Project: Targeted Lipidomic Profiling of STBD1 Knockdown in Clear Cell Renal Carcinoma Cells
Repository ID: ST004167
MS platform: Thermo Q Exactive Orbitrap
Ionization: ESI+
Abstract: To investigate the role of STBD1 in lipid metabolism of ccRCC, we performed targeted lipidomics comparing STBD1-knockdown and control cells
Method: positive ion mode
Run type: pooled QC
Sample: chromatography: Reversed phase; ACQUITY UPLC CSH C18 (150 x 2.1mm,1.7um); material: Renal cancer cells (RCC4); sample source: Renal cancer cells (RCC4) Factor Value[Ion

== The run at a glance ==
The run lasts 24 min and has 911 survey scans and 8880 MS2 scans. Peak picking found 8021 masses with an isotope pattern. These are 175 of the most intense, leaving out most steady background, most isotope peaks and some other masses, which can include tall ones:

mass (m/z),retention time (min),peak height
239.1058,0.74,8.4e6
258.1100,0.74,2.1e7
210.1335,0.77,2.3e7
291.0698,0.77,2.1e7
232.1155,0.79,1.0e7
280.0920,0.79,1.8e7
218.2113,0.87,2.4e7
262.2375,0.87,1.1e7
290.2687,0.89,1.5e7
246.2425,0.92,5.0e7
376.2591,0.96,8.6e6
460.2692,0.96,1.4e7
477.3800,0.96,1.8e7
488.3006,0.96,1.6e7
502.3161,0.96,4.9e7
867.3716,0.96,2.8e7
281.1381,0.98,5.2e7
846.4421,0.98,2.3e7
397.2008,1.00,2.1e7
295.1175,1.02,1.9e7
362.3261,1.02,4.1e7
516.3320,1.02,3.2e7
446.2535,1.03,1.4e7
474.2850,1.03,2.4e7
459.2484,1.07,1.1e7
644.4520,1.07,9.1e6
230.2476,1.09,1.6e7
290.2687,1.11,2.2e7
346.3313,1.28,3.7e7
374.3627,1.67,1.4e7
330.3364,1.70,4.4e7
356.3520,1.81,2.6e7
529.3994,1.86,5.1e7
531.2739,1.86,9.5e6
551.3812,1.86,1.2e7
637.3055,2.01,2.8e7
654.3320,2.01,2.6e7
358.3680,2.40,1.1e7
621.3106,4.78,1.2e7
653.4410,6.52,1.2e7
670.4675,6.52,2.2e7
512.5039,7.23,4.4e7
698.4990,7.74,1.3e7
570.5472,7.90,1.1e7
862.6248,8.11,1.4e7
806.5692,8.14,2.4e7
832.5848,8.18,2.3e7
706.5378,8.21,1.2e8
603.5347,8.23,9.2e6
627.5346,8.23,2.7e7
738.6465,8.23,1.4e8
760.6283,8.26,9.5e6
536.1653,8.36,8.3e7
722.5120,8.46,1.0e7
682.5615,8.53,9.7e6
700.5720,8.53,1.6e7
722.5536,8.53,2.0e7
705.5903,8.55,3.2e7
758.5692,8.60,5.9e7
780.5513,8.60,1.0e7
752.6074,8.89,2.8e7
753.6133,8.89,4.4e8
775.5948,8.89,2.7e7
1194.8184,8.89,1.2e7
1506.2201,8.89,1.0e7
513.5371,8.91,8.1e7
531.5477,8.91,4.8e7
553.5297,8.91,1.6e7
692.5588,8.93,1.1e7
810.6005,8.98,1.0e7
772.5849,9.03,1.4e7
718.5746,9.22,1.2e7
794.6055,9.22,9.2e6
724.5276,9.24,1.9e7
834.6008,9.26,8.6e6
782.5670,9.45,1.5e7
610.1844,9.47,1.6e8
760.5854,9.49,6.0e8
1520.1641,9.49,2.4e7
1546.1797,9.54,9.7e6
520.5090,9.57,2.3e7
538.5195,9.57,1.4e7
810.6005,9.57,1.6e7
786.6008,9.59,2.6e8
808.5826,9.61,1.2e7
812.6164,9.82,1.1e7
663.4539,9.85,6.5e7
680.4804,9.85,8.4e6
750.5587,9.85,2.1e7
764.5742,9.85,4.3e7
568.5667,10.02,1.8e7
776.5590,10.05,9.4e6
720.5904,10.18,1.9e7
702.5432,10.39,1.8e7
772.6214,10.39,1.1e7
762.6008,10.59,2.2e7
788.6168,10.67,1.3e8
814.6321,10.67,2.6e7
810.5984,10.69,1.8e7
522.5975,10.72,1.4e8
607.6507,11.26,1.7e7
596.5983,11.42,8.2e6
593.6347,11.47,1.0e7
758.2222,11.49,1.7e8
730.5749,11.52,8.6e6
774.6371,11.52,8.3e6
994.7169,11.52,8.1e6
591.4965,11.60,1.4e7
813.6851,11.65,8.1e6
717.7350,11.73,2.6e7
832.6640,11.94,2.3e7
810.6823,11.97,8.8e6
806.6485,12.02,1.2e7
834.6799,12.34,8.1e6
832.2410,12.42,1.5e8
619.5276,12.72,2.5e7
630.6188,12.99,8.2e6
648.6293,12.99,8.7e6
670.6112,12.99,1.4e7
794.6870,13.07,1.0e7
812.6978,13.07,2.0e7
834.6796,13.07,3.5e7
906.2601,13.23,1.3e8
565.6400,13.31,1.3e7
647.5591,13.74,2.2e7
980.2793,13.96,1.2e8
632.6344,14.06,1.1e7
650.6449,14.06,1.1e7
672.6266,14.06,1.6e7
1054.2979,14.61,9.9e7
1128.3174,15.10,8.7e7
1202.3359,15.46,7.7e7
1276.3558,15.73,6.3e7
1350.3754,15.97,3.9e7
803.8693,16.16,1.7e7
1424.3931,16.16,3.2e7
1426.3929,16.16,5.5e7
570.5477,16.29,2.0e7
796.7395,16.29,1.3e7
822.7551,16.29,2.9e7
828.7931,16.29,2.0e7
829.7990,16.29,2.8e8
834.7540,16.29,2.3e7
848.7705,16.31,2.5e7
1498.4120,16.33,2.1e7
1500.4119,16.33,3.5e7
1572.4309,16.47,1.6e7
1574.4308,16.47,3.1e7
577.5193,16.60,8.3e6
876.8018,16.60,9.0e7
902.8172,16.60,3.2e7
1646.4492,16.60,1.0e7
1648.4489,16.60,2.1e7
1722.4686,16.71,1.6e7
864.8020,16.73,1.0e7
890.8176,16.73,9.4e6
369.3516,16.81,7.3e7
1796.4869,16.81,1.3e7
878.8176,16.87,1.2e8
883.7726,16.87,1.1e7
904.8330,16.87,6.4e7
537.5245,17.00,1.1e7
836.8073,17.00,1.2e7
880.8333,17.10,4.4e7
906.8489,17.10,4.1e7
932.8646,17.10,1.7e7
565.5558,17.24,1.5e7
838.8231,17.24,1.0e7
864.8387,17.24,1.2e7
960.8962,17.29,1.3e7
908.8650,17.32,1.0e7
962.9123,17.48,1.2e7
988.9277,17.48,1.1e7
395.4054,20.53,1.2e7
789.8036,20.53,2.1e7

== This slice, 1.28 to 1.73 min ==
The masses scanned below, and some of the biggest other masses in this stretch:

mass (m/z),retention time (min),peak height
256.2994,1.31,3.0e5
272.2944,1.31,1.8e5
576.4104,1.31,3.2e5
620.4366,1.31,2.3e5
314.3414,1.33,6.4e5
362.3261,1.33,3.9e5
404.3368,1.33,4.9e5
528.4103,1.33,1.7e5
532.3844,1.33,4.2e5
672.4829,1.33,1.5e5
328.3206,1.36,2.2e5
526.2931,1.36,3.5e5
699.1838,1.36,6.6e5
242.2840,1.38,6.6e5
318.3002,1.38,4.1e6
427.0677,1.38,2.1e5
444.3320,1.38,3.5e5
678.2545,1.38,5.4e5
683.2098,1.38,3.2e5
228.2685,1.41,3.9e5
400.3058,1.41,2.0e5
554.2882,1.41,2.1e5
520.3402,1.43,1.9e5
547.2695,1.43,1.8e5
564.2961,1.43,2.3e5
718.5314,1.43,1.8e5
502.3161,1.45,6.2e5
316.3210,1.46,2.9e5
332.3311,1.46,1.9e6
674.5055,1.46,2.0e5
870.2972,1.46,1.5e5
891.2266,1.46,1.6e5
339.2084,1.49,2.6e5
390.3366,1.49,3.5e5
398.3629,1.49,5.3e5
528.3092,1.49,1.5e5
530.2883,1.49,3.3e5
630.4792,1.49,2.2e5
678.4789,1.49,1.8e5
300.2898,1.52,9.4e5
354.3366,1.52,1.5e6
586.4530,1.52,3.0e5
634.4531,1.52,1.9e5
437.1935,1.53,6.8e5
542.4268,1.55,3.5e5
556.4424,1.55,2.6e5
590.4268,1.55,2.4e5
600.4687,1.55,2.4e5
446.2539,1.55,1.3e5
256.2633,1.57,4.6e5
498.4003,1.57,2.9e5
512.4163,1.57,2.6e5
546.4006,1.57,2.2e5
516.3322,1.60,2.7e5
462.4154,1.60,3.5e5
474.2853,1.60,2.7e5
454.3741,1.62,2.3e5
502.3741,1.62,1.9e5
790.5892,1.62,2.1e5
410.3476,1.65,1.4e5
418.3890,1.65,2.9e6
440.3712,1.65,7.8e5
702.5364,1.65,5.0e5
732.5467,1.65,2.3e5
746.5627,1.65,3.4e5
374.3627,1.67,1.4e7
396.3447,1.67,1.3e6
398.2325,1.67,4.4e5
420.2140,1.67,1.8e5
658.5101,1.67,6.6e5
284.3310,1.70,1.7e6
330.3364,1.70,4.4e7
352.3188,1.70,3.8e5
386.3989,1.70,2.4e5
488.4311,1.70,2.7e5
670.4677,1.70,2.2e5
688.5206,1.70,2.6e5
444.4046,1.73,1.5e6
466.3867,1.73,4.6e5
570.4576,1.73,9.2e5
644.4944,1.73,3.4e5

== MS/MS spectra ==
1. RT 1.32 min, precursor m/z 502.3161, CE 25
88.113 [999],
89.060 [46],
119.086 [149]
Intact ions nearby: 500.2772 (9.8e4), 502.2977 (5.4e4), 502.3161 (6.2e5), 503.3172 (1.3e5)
Ion formula probably C29H44NO6+. This spectrum alone may not be enough to confirm it.
Peak formulas, by exact mass: 119.086 = C9H11+

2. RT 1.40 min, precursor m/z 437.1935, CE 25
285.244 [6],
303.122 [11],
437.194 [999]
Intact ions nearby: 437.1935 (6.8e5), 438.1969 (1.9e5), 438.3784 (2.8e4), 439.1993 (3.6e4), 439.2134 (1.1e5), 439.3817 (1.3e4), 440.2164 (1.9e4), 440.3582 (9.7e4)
Ion formula probably C24H30NaO6+. A better scan would help confirm this.
Peak formulas, by exact mass: 303.122 = C15H20NaO5+ | 437.194 = C24H30NaO6+ precursor

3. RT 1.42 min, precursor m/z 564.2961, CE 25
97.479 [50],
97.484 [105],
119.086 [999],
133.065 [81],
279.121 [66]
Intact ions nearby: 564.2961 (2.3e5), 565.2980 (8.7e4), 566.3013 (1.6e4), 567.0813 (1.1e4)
Ion formula probably C33H42NO7+.
Peak formulas, by exact mass: 119.086 = C9H11+ | 133.065 = C9H9O+

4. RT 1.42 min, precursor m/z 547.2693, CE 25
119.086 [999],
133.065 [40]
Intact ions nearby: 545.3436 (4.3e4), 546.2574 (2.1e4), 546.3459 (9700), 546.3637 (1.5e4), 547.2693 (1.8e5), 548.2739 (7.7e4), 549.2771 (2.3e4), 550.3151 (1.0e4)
Tentative formulas, best first: C33H39O7+ 0.78. If right, neutral C33H38O7, [M+H]+. If C33H39O7+: assigned ions: 133.065 C9H9O+, 119.086 C9H11+. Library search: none.

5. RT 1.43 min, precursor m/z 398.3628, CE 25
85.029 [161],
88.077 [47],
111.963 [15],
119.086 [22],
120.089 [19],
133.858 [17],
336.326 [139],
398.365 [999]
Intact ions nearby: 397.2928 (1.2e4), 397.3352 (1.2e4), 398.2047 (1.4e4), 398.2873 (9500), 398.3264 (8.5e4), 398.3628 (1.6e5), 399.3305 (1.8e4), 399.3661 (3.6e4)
Ion formula probably C24H48NO3+.
Peak formulas, by exact mass: 85.029 = C4H5O2+ | 88.077 = C4H10NO+ | 119.086 = C9H11+ | 398.365 = C24H48NO3+ precursor
Candidates for C24H47NO3 [M+H]+, with the chance of each: CCCCCC=CCC=CCCCCCCCCN(CCO)CCOCCO, p=0.16 | none of these, p=0.84

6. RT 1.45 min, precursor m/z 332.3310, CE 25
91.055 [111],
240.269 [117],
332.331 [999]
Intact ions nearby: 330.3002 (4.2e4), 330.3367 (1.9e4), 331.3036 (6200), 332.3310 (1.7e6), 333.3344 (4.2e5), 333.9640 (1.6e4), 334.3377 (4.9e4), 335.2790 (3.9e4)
Benzyl-dimethyl-tetradecylammonium, CCCCCCCCCCCCCC[N+](C)(C)Cc1ccccc1 or a close isomer (C23H42N, [M]+).

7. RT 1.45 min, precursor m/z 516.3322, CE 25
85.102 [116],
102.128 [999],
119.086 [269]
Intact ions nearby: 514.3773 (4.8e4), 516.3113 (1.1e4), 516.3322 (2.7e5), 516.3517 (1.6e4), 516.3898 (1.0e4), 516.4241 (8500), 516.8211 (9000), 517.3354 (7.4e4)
Formula only (level 4): ion C30H46NO6+; adduct uncertain.
Peak formulas, by exact mass: 85.102 = C6H13+ | 102.128 = C6H16N+ | 119.086 = C9H11+

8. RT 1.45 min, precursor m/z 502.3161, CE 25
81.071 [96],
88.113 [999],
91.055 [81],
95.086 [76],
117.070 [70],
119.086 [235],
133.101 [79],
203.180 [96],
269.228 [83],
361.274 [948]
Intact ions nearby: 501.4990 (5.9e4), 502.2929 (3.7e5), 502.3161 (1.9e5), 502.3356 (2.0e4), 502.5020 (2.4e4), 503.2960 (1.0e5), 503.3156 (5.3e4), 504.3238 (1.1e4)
Ion formula probably C29H44NO6+. This spectrum alone may not be enough to confirm it. The spectrum may be mixed.
Peak formulas, by exact mass: 81.071 = C6H9+ | 91.055 = C7H7+ | 95.086 = C7H11+ | 117.070 = C9H9+ | 119.086 = C9H11+ | 133.101 = C10H13+ | 203.180 = C15H23+ | 269.228 = C20H29+

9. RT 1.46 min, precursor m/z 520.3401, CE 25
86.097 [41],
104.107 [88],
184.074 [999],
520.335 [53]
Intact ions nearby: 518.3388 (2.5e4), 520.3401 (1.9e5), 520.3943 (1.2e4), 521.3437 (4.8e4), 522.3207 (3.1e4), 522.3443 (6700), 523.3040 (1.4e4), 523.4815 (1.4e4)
lysophosphatidylcholine; LPC 18:2; C26H50NO7P; [M+H]+.
Peak formulas, by exact mass: 86.097 = C5H12N+ | 104.107 = C5H14NO+ | 184.074 = C5H15NO4P+

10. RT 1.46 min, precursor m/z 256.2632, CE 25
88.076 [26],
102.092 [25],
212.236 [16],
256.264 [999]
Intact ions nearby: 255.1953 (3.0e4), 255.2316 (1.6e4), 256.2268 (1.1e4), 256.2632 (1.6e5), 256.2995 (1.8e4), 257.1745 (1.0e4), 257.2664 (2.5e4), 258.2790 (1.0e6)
Composition C16H34NO+; not identified further.
Peak formulas, by exact mass: 88.076 = C4H10NO+ | 102.092 = C5H12NO+ | 256.264 = C16H34NO+ precursor
Candidates for C16H35NO2 [M+H-H2O]+, with the chance of each: Lauryldiethanolamine, CCCCCCCCCCCCN(CCO)CCO, p=0.22 | none of these, p=0.78

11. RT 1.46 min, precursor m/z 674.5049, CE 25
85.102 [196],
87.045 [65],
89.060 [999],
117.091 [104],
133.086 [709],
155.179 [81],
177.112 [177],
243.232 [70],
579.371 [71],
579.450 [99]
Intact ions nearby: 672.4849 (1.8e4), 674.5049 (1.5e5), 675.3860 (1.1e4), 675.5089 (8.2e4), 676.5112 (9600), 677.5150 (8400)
[M+NH4]+ of C33H68O12; a weak lead is CCCCCCCCCCCOCCOCCOCCOCCOCCOCCOCCOCCOCCOCCOCCO or something close to it.
Peak formulas, by exact mass: 85.102 = C6H13+ | 87.045 = C4H7O2+ | 89.060 = C4H9O2+ | 117.091 = C6H13O2+ | 133.086 = C6H13O3+ | 177.112 = C8H17O4+ | 579.450 = C31H63O9+

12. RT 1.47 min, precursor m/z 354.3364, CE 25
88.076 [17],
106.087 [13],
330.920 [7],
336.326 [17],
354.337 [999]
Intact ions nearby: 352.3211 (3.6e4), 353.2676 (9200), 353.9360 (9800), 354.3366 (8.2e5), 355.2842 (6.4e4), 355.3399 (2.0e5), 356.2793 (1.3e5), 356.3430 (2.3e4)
Composition C22H44NO2+; not identified further.
Peak formulas, by exact mass: 88.076 = C4H10NO+ | 106.087 = C4H12NO2+ | 354.337 = C22H44NO2+ precursor

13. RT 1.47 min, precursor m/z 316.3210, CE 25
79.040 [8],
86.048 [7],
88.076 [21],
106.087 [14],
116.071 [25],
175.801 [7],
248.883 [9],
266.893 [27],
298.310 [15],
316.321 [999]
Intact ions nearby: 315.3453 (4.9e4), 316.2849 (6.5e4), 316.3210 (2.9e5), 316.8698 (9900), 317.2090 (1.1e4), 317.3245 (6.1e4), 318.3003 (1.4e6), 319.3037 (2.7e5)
Ion formula probably C19H42NO2+.

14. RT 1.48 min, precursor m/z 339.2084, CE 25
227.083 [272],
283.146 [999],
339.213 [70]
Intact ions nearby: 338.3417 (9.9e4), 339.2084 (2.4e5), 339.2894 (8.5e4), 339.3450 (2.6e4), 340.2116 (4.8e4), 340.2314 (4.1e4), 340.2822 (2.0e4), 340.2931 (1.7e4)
Ion formula probably C21H27N2O2+. A better scan would help confirm this.
Peak formulas, by exact mass: 227.083 = C13H11N2O2+ | 283.146 = C17H19N2O2+ (C4H8 lost)

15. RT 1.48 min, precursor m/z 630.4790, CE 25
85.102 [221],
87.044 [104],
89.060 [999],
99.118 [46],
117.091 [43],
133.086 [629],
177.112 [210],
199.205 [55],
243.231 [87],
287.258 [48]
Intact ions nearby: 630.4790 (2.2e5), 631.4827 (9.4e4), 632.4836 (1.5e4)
[M+NH4]+ of C31H64O11; a weak lead is CCCCCCCCCCCOCCOCCOCCOCCOCCOCCOCCOCCOCCOCCO or something close to it. Likely class: Organooxygen compounds.
Peak formulas, by exact mass: 85.102 = C6H13+ | 87.044 = C4H7O2+ | 89.060 = C4H9O2+ | 99.118 = C7H15+ | 117.091 = C6H13O2+ | 133.086 = C6H13O3+ | 177.112 = C8H17O4+

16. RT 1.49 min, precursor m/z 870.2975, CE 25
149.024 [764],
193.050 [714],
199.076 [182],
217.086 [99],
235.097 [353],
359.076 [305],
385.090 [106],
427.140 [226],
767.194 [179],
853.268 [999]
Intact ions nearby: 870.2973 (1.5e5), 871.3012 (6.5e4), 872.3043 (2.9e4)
Ion formula probably C46H48NO16+.
Peak formulas, by exact mass: 149.024 = C8H5O3+ | 193.050 = C10H9O4+ | 199.076 = C13H11O2+ | 235.097 = C13H15O4+ | 427.140 = C23H23O8+

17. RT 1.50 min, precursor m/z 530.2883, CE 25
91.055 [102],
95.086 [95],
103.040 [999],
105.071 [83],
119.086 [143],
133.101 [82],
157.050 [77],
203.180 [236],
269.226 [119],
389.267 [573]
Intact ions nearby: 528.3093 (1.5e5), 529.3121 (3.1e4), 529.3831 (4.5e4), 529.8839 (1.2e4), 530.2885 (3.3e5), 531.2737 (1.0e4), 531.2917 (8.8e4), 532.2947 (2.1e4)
Composition C26H45NO8P+; not identified further.
Peak formulas, by exact mass: 91.055 = C7H7+ | 95.086 = C7H11+ | 103.040 = C4H7O3+ | 105.071 = C8H9+ | 119.086 = C9H11+ | 133.101 = C10H13+ | 157.050 = C7H9O4+ | 203.180 = C15H23+

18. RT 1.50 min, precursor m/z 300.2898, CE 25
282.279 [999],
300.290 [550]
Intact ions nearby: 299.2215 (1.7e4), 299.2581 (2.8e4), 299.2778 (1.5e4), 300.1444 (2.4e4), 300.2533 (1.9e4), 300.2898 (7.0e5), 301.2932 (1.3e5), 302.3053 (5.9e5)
Composition C18H38NO2+; not identified further.

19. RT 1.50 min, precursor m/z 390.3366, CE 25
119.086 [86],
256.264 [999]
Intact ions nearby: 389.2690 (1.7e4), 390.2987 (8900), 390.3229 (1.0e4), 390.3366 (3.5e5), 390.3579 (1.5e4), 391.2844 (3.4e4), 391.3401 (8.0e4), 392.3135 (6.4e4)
Composition C25H44NO2+; not identified further.

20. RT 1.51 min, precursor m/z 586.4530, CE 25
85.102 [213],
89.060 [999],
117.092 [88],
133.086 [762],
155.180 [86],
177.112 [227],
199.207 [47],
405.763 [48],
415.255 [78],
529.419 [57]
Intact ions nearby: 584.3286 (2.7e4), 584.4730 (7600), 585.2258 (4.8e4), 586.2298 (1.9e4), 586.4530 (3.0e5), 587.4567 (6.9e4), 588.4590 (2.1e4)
[M+NH4]+ of C29H60O10; a weak lead is CCCCCCCCCCCOCCOCCOCCOCCOCCOCCOCCOCCOCCO or something close to it.
Peak formulas, by exact mass: 85.102 = C6H13+ | 89.060 = C4H9O2+ | 117.092 = C6H13O2+ | 133.086 = C6H13O3+ | 155.180 = C11H23+ | 199.207 = C13H27O+ | 415.255 = C18H39O10+

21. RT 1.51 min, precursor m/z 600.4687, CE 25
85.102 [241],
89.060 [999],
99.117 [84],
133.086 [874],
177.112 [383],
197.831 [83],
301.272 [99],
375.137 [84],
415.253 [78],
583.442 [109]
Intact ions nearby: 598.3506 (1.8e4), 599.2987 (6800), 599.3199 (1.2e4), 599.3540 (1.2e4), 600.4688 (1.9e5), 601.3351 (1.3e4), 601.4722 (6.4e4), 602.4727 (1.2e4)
Likely Polidocanol, CCCCCCCCCCCCOCCOCCOCCOCCOCCOCCOCCOCCOCCO or a close isomer (C30H62O10, [M+NH4]+).
Peak formulas, by exact mass: 85.102 = C6H13+ | 89.060 = C4H9O2+ | 99.117 = C7H15+ | 133.086 = C6H13O3+ | 177.112 = C8H17O4+

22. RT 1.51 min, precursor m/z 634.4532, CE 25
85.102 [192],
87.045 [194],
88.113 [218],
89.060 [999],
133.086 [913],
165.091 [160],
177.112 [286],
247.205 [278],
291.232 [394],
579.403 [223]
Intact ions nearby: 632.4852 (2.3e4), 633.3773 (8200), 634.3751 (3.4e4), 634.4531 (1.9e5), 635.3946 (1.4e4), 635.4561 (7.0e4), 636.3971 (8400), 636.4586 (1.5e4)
Composition C33H64NO10+; not identified further.
Peak formulas, by exact mass: 85.102 = C6H13+ | 87.045 = C4H7O2+ | 89.060 = C4H9O2+ | 133.086 = C6H13O3+ | 165.091 = C10H13O2+

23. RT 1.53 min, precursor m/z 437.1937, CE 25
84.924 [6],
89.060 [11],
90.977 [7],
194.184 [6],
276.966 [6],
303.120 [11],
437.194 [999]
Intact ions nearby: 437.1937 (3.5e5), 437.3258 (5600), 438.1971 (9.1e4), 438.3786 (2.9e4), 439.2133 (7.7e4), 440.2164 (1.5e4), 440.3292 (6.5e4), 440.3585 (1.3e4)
Ion formula probably C24H30NaO6+. A better scan would help confirm this.

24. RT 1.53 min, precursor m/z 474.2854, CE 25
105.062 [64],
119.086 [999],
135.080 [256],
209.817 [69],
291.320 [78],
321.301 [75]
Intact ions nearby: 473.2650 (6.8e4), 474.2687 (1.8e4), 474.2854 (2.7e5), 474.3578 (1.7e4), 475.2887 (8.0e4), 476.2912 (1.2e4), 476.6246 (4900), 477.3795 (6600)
Ion formula probably C27H40NO6+.
Peak formulas, by exact mass: 119.086 = C9H11+ | 135.080 = C9H11O+

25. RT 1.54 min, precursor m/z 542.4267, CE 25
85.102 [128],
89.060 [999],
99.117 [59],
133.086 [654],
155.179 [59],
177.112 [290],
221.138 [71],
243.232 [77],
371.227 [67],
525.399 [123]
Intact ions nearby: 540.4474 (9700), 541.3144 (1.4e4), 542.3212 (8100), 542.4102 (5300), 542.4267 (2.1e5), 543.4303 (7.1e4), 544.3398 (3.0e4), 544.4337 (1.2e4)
Ion C27H60NO9+, likely [M+NH4]+ of C27H56O9; structure open.
Peak formulas, by exact mass: 85.102 = C6H13+ | 89.060 = C4H9O2+ | 99.117 = C7H15+ | 133.086 = C6H13O3+ | 155.179 = C11H23+ | 177.112 = C8H17O4+ | 243.232 = C15H31O2+
Candidates for C27H56O9 [M+NH4]+, with the chance of each: CCCCCCCCCCCOCCOCCOCCOCCOCCOCCOCCOCCO, p=0.18 | CCCCCCCCCC(C)OCCOCCOCCOCCOCCOCCOCCOCCO (in silico), p=0.10 | CCCCCCCCC(CC)OCCOCCOCCOCCOCCOCCOCCOCCO (in silico), p=0.04 | none of these, p=0.68

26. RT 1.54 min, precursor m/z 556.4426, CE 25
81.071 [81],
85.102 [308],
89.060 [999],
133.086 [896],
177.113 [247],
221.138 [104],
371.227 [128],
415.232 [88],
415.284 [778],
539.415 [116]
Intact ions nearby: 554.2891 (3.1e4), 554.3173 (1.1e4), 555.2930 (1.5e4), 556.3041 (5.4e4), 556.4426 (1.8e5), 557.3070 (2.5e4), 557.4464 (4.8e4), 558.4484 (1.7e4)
[M+NH4]+ of C28H58O9; a weak lead is Octaethylene glycol monododecyl ether, CCCCCCCCCCCCOCCOCCOCCOCCOCCOCCOCCOCCO or something close to it.
Peak formulas, by exact mass: 81.071 = C6H9+ | 85.102 = C6H13+ | 89.060 = C4H9O2+ | 133.086 = C6H13O3+ | 177.113 = C8H17O4+

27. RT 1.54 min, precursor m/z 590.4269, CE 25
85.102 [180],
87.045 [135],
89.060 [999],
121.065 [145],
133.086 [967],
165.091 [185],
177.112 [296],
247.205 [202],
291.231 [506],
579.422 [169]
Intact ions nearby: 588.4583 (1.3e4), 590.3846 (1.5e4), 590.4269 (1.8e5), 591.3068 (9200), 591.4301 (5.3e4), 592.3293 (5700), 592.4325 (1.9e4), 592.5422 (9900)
[M+NH4]+ of C31H56O9; best candidate, uncertain: CCCCCCCCCc1ccc(OCCOCCOCCOCCOCCOCCOCCOCCO)cc1. Likely class: Phenol ethers. A better scan would help confirm this.
Peak formulas, by exact mass: 85.102 = C6H13+ | 87.045 = C4H7O2+ | 121.065 = C8H9O+
Candidates for C31H56O9 [M+NH4]+, with the chance of each: CCCCCCCCCc1ccc(OCCOCCOCCOCCOCCOCCOCCOCCO)cc1, p=0.59 | none of these, p=0.41

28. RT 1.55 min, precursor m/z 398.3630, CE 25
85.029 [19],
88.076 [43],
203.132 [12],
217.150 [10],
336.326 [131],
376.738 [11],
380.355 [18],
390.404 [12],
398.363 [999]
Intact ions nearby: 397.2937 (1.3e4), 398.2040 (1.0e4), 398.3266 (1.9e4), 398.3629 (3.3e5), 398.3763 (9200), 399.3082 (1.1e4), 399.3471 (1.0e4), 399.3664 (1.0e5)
Composition C24H48NO3+; not identified further. A better scan would help confirm this.

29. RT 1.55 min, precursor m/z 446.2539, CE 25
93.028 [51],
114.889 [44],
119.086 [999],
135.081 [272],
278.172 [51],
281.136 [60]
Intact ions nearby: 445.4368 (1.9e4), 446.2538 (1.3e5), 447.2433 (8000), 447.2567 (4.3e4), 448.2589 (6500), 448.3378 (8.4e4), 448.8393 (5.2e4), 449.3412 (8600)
Ion C25H36NO6+, likely [M+NH4]+ of C25H32O6; structure open.
Peak formulas, by exact mass: 119.086 = C9H11+ | 135.081 = C9H11O+
Candidates for C25H32O6 [M+NH4]+, with the chance of each: Cc1ccc(C2OC(C(O)CO)C3OC(c4ccc(C)c(C)c4)OC(C)C3O2)cc1C, p=0.13 | Cc1ccc(C2OC3COC(c4ccc(C(C)C)cc4)OC3C(C(O)CO)O2)cc1C, p=0.09 | Cc1ccc(C2OCC3OC(c4ccc(C(C)C)cc4)OC(C(O)CO)C3O2)cc1C, p=0.05 | none of these, p=0.73

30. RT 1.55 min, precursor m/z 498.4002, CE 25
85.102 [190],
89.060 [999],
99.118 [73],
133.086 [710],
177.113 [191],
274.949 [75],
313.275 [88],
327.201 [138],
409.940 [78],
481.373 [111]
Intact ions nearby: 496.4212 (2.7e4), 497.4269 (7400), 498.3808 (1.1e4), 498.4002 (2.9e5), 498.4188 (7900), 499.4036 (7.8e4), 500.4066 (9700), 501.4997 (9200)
[M+NH4]+ of C25H52O8; a weak lead is CCCCCCCCCCCOCCOCCOCCOCCOCCOCCOCCO or something close to it.
Peak formulas, by exact mass: 85.102 = C6H13+ | 89.060 = C4H9O2+ | 99.118 = C7H15+ | 133.086 = C6H13O3+ | 177.113 = C8H17O4+

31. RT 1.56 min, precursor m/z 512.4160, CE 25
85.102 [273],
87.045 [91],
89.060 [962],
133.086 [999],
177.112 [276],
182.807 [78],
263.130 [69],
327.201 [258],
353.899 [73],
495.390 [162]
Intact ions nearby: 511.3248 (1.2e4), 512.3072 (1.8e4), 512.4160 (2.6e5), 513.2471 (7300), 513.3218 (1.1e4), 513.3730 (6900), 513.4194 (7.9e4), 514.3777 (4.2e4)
[M+NH4]+ of C26H54O8; a weak lead is Dodecylheptaglycol, CCCCCCCCCCCCOCCOCCOCCOCCOCCOCCOCCO or something close to it. Likely class: Organooxygen compounds.
Peak formulas, by exact mass: 85.102 = C6H13+ | 87.045 = C4H7O2+ | 89.060 = C4H9O2+ | 133.086 = C6H13O3+ | 177.112 = C8H17O4+ | 495.390 = C26H55O8+ (NH3 lost)

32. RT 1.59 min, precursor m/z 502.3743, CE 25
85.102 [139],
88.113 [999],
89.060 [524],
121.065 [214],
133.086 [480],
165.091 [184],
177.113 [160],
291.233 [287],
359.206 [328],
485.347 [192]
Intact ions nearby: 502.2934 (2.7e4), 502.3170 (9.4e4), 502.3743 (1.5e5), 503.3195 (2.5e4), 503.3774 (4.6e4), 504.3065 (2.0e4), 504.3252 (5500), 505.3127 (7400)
Composition C27H52NO7+; not identified further. Likely class: Benzene and substituted derivatives.
Peak formulas, by exact mass: 85.102 = C6H13+ | 121.065 = C8H9O+ | 165.091 = C10H13O2+

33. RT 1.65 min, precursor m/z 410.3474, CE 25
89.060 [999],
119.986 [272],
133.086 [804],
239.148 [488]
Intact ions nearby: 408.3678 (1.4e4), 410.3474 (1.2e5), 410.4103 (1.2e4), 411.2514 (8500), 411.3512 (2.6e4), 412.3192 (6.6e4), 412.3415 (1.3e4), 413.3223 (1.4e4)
Ion C21H48NO6+, likely [M+NH4]+ of C21H44O6; structure open.
Candidates for C21H44O6 [M+NH4]+, with the chance of each: 2-[2-[2-[2-(2-undecoxyethoxy)ethoxy]ethoxy]ethoxy]ethanol, CCCCCCCCCCCOCCOCCOCCOCCOCCO, p=0.46 | none of these, p=0.54

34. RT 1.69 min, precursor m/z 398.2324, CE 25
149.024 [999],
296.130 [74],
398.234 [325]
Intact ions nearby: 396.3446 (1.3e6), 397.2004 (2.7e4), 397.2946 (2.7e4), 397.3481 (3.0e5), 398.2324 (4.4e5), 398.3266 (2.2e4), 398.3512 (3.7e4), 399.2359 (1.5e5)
Composition C24H32NO4+; not identified further. Likely class: Benzene and substituted derivatives.
Peak formulas, by exact mass: 149.024 = C8H5O3+ | 296.130 = C18H18NO3+ | 398.234 = C24H32NO4+ precursor

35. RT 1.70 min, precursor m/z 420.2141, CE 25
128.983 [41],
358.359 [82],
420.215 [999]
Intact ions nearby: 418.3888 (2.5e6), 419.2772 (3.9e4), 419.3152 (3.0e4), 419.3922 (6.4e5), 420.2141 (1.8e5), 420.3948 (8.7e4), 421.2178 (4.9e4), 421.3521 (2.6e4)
Composition C24H31NNaO4+; not identified further. Another ion of the same compound would help confirm this.

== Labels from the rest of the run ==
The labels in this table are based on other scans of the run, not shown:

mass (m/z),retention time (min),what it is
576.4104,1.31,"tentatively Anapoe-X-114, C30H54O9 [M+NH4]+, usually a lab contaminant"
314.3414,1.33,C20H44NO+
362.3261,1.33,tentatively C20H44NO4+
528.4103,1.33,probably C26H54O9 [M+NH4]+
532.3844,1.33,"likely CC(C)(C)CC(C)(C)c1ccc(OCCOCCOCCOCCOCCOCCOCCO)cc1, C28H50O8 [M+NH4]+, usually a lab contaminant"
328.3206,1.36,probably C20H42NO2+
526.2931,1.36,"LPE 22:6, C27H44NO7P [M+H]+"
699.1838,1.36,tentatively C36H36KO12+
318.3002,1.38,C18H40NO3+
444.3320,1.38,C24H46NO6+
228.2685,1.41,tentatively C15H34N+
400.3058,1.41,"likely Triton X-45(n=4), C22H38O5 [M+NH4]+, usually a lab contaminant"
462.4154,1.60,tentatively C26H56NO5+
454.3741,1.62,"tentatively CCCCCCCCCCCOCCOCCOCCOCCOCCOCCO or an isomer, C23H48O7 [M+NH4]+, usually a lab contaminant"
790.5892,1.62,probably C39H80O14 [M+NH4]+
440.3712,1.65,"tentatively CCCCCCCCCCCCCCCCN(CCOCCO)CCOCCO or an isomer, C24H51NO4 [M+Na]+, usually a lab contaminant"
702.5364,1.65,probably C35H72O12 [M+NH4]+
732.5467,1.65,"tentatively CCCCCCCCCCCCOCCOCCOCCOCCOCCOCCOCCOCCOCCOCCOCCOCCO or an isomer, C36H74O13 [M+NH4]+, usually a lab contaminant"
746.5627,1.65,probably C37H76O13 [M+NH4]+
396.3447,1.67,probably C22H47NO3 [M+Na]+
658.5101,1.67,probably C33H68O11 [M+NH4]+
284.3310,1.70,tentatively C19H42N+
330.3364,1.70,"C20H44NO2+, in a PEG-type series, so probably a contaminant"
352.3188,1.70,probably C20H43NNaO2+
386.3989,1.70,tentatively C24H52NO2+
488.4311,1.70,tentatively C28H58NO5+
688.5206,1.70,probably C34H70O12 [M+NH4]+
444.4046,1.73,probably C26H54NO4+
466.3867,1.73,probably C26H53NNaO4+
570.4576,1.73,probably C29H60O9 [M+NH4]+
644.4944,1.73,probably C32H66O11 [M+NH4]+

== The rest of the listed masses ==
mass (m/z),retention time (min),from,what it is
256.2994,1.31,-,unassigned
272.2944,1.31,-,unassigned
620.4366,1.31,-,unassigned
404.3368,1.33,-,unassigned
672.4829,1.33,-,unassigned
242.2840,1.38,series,"probably a PEG-type polymer or detergent, in a series 44.026 Da apart in neutral mass"
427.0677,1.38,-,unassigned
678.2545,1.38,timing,probably [M+NH4]+ of the molecule that gives 699.1838 (tentatively C36H36O12)
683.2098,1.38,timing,probably [M+Na]+ of the molecule that gives 699.1838 (tentatively C36H36O12)
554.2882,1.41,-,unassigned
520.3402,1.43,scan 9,"LPC 18:2, C26H50NO7P [M+H]+"
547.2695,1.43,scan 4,unassigned
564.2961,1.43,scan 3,tentatively C33H42NO7+
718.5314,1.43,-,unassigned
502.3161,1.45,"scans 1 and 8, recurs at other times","tentatively C29H44NO6+ (perhaps background, or a peak's tail)"
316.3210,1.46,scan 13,tentatively C19H42NO2+
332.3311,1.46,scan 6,"likely Benzyl-dimethyl-tetradecylammonium or an isomer, C23H42N [M]+, usually a lab contaminant"
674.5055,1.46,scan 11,"tentatively CCCCCCCCCCCOCCOCCOCCOCCOCCOCCOCCOCCOCCOCCOCCO or an isomer, C33H68O12 [M+NH4]+, usually a lab contaminant"
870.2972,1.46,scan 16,tentatively C46H48NO16+
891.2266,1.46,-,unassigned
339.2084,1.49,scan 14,tentatively C21H27N2O2+
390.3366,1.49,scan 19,probably C25H44NO2+
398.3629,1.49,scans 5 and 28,tentatively C24H48NO3+
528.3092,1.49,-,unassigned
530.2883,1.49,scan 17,C26H45NO8P+
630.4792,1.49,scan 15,"tentatively CCCCCCCCCCCOCCOCCOCCOCCOCCOCCOCCOCCOCCOCCO or an isomer, C31H64O11 [M+NH4]+, usually a lab contaminant"
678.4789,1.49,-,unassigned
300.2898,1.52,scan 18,probably C18H38NO2+
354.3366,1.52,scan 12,C22H44NO2+
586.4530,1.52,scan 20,"tentatively CCCCCCCCCCCOCCOCCOCCOCCOCCOCCOCCOCCOCCO or an isomer, C29H60O10 [M+NH4]+, usually a lab contaminant"
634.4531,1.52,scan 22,C33H64NO10+
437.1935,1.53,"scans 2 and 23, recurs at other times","tentatively C24H30NaO6+ (perhaps background, or a peak's tail)"
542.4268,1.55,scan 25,probably C27H56O9 [M+NH4]+
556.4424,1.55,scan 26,"tentatively Octaethylene glycol monododecyl ether or an isomer, C28H58O9 [M+NH4]+, usually a lab contaminant"
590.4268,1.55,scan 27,"tentatively CCCCCCCCCc1ccc(OCCOCCOCCOCCOCCOCCOCCOCCO)cc1, C31H56O9 [M+NH4]+, usually a lab contaminant"
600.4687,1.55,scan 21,"likely Polidocanol or an isomer, C30H62O10 [M+NH4]+, usually a lab contaminant"
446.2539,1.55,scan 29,probably C25H32O6 [M+NH4]+
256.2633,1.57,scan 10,C16H34NO+
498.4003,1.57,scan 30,"tentatively CCCCCCCCCCCOCCOCCOCCOCCOCCOCCOCCO or an isomer, C25H52O8 [M+NH4]+, usually a lab contaminant"
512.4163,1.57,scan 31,"tentatively Dodecylheptaglycol or an isomer, C26H54O8 [M+NH4]+, usually a lab contaminant"
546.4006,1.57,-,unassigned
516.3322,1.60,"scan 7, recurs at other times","C30H46NO6+ (perhaps background, or a peak's tail)"
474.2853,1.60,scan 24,tentatively C27H40NO6+
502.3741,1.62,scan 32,C27H52NO7+
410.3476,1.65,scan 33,probably C21H44O6 [M+NH4]+
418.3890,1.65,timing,"probably [M+H]+ of the molecule that gives 440.3712 (tentatively CCCCCCCCCCCCCCCCN(CCOCCO)CCOCCO or an isomer), usually a lab contaminant"
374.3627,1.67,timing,probably [M+H]+ of the molecule that gives 396.3447 (C22H47NO3)
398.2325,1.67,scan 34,C24H32NO4+
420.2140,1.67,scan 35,probably C24H31NNaO4+
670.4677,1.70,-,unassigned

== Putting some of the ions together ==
- At 1.36 min, 3 masses probably come from one molecule, C36H36O12: 699.1838 [M+K]+, 683.2098 [M+Na]+ and 678.2545 [M+NH4]+.
- At 1.65 min, 2 masses probably come from one molecule, tentatively CCCCCCCCCCCCCCCCN(CCOCCO)CCOCCO or an isomer (C24H51NO4), usually a lab contaminant: 440.3712 [M+Na]+ and 418.3890 [M+H]+.
- At 1.67 min, 2 masses probably come from one molecule, C22H47NO3: 396.3447 [M+Na]+ and 374.3627 [M+H]+.